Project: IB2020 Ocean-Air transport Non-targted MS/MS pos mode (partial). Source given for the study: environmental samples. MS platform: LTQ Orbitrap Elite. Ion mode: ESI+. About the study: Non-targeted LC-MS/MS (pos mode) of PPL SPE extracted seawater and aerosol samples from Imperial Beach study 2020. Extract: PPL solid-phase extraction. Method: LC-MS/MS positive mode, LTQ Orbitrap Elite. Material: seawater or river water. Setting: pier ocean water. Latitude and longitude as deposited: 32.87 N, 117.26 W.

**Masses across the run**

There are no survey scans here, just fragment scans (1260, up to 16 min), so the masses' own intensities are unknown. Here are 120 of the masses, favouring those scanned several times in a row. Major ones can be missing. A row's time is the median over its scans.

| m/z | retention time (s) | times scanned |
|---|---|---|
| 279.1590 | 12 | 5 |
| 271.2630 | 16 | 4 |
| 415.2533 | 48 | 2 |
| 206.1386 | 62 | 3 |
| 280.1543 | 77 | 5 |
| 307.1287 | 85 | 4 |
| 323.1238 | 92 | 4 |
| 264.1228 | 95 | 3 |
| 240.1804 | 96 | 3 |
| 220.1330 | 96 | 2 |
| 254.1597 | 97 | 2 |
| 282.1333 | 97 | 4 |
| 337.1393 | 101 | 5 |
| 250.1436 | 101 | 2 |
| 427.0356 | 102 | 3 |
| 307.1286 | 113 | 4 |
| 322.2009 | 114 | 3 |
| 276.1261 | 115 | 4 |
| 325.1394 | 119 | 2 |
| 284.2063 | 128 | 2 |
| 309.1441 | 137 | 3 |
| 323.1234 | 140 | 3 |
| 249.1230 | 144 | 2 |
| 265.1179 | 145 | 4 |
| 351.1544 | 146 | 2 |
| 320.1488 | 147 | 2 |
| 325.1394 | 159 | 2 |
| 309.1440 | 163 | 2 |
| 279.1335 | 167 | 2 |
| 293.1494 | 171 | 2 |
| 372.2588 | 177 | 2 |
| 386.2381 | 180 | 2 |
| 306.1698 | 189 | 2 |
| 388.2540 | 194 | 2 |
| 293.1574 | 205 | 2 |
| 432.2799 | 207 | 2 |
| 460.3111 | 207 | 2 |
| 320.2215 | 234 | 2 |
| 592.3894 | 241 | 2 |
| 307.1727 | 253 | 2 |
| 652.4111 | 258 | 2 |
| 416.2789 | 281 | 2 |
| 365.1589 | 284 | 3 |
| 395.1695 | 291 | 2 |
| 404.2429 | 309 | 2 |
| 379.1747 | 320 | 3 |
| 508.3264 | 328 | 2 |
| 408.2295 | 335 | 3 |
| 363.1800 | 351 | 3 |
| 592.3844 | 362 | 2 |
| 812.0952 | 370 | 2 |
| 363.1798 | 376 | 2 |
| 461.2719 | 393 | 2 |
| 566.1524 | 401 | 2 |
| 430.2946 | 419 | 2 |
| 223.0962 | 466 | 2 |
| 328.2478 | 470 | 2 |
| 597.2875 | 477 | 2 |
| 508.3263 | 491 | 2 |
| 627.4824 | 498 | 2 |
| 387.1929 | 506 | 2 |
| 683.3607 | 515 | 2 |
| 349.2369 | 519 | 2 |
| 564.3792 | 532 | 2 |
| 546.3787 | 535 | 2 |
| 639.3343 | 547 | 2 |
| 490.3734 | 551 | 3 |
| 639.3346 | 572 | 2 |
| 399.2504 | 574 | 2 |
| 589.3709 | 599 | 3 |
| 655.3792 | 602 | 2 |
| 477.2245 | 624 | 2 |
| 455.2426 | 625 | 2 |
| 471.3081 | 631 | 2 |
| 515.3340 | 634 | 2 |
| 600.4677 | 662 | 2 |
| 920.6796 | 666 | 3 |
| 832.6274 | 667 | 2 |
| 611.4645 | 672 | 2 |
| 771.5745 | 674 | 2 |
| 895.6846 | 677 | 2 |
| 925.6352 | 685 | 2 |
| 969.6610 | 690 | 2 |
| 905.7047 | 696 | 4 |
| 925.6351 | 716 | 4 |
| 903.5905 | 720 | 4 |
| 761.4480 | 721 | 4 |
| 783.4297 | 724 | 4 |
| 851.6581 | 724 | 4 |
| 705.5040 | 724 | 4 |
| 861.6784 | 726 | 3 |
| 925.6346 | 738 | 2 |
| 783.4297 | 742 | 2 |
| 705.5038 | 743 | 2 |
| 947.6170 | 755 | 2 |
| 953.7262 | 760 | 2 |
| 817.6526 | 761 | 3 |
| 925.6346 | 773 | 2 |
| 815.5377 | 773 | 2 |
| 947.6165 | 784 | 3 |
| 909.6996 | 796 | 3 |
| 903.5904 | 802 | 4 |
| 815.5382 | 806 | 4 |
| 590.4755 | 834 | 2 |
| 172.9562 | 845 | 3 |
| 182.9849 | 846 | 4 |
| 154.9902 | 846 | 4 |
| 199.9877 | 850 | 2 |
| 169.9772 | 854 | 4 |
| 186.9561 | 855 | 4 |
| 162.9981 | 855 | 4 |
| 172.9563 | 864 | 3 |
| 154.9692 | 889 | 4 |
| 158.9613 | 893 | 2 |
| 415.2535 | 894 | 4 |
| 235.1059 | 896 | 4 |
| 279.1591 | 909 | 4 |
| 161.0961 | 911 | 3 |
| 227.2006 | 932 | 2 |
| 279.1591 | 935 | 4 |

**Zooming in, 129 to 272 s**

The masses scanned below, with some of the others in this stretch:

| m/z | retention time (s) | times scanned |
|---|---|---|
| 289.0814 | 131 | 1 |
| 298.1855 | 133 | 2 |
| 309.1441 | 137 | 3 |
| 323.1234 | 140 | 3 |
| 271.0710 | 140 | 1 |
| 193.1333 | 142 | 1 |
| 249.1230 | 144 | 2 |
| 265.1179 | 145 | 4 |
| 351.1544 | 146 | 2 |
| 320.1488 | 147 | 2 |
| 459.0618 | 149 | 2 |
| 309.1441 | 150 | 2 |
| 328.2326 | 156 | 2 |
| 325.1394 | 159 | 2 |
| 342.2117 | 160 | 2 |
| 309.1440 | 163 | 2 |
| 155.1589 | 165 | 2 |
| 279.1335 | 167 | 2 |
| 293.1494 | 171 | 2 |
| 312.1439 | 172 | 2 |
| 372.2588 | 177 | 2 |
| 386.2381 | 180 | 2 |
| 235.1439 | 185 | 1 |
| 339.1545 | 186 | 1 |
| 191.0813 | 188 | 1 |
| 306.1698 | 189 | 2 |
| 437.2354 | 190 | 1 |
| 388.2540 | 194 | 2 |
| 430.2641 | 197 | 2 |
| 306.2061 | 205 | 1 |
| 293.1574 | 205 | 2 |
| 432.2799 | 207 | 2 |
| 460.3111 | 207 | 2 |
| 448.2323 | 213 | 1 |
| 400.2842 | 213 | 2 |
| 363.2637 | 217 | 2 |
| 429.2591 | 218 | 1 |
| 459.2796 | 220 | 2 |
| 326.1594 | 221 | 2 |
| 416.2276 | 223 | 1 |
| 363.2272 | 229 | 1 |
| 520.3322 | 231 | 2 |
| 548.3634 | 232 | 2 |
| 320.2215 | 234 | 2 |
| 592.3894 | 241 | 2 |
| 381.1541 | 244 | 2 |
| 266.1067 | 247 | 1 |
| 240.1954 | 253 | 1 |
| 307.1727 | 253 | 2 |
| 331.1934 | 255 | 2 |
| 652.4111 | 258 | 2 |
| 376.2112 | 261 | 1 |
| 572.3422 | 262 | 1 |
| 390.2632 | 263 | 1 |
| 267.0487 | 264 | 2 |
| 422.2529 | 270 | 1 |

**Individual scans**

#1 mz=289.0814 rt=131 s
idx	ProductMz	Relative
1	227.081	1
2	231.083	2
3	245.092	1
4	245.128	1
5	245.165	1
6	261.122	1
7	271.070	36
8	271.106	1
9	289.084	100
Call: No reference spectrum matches. Candidate ion formulas, none certain: C14H13N2O5+ 0.94. The first would be C14H12N2O5 as [M+H]+. Precursor loses H2O to 271.070.

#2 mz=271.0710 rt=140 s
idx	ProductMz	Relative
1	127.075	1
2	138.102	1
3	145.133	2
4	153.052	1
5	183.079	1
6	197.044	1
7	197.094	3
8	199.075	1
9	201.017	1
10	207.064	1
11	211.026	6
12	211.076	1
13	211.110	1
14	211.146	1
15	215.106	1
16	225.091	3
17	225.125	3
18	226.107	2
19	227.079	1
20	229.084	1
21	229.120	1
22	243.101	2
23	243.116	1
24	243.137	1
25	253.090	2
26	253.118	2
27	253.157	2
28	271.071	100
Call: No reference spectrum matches. No formula scored well. Precursor loses CO2 to 227.079. By mass alone: 138.102 C7H12N3+.

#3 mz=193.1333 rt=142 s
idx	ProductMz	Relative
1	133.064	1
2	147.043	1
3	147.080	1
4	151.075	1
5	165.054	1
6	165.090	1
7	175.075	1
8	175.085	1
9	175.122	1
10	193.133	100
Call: Ion formula probably C11H17N2O+.

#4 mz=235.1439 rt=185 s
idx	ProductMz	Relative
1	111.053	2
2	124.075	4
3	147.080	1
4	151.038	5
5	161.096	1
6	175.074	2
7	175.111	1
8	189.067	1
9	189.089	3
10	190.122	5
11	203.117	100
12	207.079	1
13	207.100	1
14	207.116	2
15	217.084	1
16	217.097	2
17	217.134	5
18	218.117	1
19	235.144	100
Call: Ion formula probably C13H19N2O2+. Estimated probability 0.84.

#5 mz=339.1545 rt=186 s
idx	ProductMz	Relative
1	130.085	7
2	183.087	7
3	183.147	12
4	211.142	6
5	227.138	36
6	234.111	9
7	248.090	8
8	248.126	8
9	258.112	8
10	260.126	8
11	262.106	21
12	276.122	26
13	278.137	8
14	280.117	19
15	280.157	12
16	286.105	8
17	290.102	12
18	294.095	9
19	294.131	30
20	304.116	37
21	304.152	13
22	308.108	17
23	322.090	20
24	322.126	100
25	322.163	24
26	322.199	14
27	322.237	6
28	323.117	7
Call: Reads as metal adduct ion. Estimated probability 0.58.

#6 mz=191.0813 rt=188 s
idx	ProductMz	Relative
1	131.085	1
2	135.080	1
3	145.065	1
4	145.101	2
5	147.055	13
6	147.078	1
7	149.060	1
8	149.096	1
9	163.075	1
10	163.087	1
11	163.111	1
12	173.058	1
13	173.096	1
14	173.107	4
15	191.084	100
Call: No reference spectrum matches. No formula scored well.

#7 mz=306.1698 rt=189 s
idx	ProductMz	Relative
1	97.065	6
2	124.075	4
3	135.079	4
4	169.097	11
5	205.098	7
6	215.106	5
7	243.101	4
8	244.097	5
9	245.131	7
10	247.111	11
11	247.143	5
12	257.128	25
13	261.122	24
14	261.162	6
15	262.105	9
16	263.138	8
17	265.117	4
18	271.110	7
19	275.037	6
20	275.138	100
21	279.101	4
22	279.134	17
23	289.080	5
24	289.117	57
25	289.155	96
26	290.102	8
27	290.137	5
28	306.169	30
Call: The ion is C17H24NO4+. A better scan would help confirm this. Some main peaks are unassigned, so the spectrum may be mixed.

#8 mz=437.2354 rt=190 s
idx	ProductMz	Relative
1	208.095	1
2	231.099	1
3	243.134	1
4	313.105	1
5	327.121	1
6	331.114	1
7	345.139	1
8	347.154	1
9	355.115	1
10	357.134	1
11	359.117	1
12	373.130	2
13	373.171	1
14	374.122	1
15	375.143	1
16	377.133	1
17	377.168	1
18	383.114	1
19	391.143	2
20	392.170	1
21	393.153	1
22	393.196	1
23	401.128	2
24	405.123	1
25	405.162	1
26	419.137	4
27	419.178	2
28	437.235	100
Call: Ion formula probably C18H38NaO10+. This ion alone may not settle the call.

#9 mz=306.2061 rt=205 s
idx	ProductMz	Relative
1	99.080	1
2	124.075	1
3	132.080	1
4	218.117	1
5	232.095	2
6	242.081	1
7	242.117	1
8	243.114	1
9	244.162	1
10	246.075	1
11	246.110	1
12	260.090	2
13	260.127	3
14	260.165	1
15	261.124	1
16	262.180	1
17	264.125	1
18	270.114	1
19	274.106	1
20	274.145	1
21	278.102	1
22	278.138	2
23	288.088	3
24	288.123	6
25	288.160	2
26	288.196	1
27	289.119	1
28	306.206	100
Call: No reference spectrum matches. No formula scored well. By mass alone: 132.080 C9H10N+, 124.075 C7H10NO+, 99.080 C6H11O+.

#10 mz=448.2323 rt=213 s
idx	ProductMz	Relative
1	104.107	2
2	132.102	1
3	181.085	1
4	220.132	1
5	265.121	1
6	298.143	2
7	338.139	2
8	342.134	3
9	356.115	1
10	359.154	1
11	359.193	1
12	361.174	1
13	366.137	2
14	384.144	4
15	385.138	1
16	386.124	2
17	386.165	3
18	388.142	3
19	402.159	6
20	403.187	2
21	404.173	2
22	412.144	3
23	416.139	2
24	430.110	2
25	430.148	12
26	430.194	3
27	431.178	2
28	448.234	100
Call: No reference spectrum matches. No formula scored well. By mass alone: 104.107 C5H14NO+.

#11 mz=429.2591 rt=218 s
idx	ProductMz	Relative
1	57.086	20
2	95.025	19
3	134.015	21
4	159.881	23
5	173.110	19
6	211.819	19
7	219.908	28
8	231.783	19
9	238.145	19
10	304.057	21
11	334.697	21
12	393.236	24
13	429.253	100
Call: The ion is C21H37N2O7+. A better scan would help confirm this.

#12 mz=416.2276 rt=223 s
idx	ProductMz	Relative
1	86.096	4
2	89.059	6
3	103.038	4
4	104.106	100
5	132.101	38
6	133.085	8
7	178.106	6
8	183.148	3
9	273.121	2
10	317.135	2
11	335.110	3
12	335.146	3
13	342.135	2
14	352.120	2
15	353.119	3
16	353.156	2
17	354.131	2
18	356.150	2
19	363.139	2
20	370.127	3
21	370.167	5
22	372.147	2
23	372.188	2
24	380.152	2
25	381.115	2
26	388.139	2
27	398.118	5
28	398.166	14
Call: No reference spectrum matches. Candidate ion formulas, none certain: C20H34NO8+ 0.54. By mass alone: 133.085 C6H13O3+, 132.101 C6H14NO2+, 104.106 C5H14NO+, 89.059 C4H9O2+. Often a marker: 104.106 (choline); isomers are possible.

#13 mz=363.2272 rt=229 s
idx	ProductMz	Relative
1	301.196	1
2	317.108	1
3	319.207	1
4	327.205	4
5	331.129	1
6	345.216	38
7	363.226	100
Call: Ion formula probably C20H31N2O4+. Estimated probability 0.71.

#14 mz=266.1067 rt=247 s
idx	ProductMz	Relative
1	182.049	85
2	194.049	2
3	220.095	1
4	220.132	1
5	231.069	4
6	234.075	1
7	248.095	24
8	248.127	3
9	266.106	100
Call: Likely CSc1nc(NCC=C(C)CO)c2[nH]cnc2n1 (C11H15N5OS, [M+H]+). Estimated probability 0.80. Likely class: Imidazopyrimidines.
Chance of each structure for C11H15N5OS [M+H]+: 80% CSc1nc(NCC=C(C)CO)c2[nH]cnc2n1; 20% something else

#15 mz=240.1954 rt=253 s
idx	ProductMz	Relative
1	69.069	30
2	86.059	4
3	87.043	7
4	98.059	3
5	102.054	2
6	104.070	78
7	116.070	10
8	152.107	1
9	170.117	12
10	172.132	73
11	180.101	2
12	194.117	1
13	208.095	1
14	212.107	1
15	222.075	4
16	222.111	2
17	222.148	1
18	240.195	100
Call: The ion is C14H26NO2+. Estimated probability 0.98.

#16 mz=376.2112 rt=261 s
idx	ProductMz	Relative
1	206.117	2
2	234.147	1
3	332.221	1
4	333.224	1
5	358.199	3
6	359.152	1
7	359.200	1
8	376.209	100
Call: Ion C21H30NO5+, likely [M+H]+ of C21H29NO5; structure open. Estimated probability 0.78.
Chance of each structure for C21H29NO5 [M+H]+: 46% CCC1C2C(CCCN3C(C4CCC(=O)O4)CCC23)OC12C=C(C)C(=O)O2; 54% something else

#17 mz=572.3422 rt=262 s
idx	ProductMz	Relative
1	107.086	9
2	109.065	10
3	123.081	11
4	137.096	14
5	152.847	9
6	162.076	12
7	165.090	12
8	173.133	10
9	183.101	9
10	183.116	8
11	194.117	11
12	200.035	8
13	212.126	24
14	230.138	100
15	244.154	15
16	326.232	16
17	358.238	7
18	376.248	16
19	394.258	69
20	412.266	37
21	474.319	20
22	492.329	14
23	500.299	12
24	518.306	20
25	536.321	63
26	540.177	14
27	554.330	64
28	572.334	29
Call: Ion formula probably C29H50NO10+. Estimated probability 0.82.

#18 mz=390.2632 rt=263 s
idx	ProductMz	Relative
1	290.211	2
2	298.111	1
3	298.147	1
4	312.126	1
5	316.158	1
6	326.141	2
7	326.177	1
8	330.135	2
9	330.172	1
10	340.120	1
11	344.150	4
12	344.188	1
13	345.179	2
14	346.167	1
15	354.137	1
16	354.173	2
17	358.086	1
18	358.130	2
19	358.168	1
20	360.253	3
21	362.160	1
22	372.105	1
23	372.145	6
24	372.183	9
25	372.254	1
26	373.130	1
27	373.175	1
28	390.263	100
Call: Ion formula probably C23H36NO4+.

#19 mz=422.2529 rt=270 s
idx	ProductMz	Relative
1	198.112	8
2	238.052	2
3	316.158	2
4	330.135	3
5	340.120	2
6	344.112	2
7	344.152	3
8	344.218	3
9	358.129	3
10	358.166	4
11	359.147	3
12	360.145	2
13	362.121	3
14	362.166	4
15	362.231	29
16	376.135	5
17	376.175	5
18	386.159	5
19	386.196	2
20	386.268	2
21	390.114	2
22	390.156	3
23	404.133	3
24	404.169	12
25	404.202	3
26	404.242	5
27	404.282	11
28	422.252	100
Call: Ion formula probably C23H36NO6+.

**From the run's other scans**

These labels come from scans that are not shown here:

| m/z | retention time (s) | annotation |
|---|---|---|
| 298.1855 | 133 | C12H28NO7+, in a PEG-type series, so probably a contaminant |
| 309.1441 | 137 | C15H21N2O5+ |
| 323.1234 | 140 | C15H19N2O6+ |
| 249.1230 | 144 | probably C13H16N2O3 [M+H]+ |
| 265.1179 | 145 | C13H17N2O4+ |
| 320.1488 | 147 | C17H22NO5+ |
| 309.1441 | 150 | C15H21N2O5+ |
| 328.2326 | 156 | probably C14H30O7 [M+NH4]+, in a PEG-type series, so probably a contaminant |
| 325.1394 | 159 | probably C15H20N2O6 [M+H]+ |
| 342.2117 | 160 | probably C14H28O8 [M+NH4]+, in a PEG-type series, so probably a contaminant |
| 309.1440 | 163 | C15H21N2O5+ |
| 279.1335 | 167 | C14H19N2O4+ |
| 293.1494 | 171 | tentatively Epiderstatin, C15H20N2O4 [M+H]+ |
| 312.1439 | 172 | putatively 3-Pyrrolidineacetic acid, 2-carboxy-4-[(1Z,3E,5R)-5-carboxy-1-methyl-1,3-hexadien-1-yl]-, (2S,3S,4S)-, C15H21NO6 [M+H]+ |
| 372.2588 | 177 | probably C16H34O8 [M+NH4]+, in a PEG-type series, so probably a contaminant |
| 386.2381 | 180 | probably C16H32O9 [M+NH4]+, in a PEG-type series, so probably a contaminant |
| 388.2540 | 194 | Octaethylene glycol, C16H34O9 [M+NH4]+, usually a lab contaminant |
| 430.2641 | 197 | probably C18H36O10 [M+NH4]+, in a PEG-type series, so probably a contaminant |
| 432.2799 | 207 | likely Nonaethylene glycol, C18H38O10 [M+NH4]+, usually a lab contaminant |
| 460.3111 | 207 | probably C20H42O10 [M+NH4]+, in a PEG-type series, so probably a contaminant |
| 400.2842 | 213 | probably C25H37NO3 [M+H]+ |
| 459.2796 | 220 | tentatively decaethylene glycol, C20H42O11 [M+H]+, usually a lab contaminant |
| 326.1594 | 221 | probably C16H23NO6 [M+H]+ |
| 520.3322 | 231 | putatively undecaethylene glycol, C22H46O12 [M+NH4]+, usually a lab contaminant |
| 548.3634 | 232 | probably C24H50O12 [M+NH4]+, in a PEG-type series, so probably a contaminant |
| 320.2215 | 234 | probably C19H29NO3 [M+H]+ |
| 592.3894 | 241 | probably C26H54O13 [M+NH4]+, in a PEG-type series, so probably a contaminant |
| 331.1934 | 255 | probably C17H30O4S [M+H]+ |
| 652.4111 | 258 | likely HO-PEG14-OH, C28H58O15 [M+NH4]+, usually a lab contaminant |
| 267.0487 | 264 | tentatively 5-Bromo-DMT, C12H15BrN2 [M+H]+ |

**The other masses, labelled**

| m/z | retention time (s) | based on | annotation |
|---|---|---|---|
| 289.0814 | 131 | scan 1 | unlabelled |
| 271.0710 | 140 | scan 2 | unlabelled |
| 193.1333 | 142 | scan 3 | tentatively C11H17N2O+ |
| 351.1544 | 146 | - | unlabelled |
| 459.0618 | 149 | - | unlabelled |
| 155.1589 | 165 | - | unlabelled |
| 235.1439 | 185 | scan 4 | tentatively C13H19N2O2+ |
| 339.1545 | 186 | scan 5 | probably a metal adduct ion |
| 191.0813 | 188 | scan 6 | unlabelled |
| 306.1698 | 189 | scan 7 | probably C17H24NO4+ (the spectrum may be mixed) |
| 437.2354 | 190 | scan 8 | tentatively C18H38NaO10+ |
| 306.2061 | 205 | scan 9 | unlabelled |
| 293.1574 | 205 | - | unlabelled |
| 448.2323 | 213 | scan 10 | unlabelled |
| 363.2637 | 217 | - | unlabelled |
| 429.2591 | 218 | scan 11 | probably C21H37N2O7+ |
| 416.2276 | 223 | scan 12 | unlabelled |
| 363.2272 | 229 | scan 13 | tentatively C20H31N2O4+ |
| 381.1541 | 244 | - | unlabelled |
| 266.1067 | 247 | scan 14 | likely CSc1nc(NCC=C(C)CO)c2[nH]cnc2n1, C11H15N5OS [M+H]+ |
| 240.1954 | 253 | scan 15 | C14H26NO2+ |
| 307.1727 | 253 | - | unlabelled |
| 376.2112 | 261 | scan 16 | probably C21H29NO5 [M+H]+ |
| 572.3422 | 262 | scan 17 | tentatively C29H50NO10+ |
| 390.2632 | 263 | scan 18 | tentatively C23H36NO4+ |
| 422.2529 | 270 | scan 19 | tentatively C23H36NO6+ |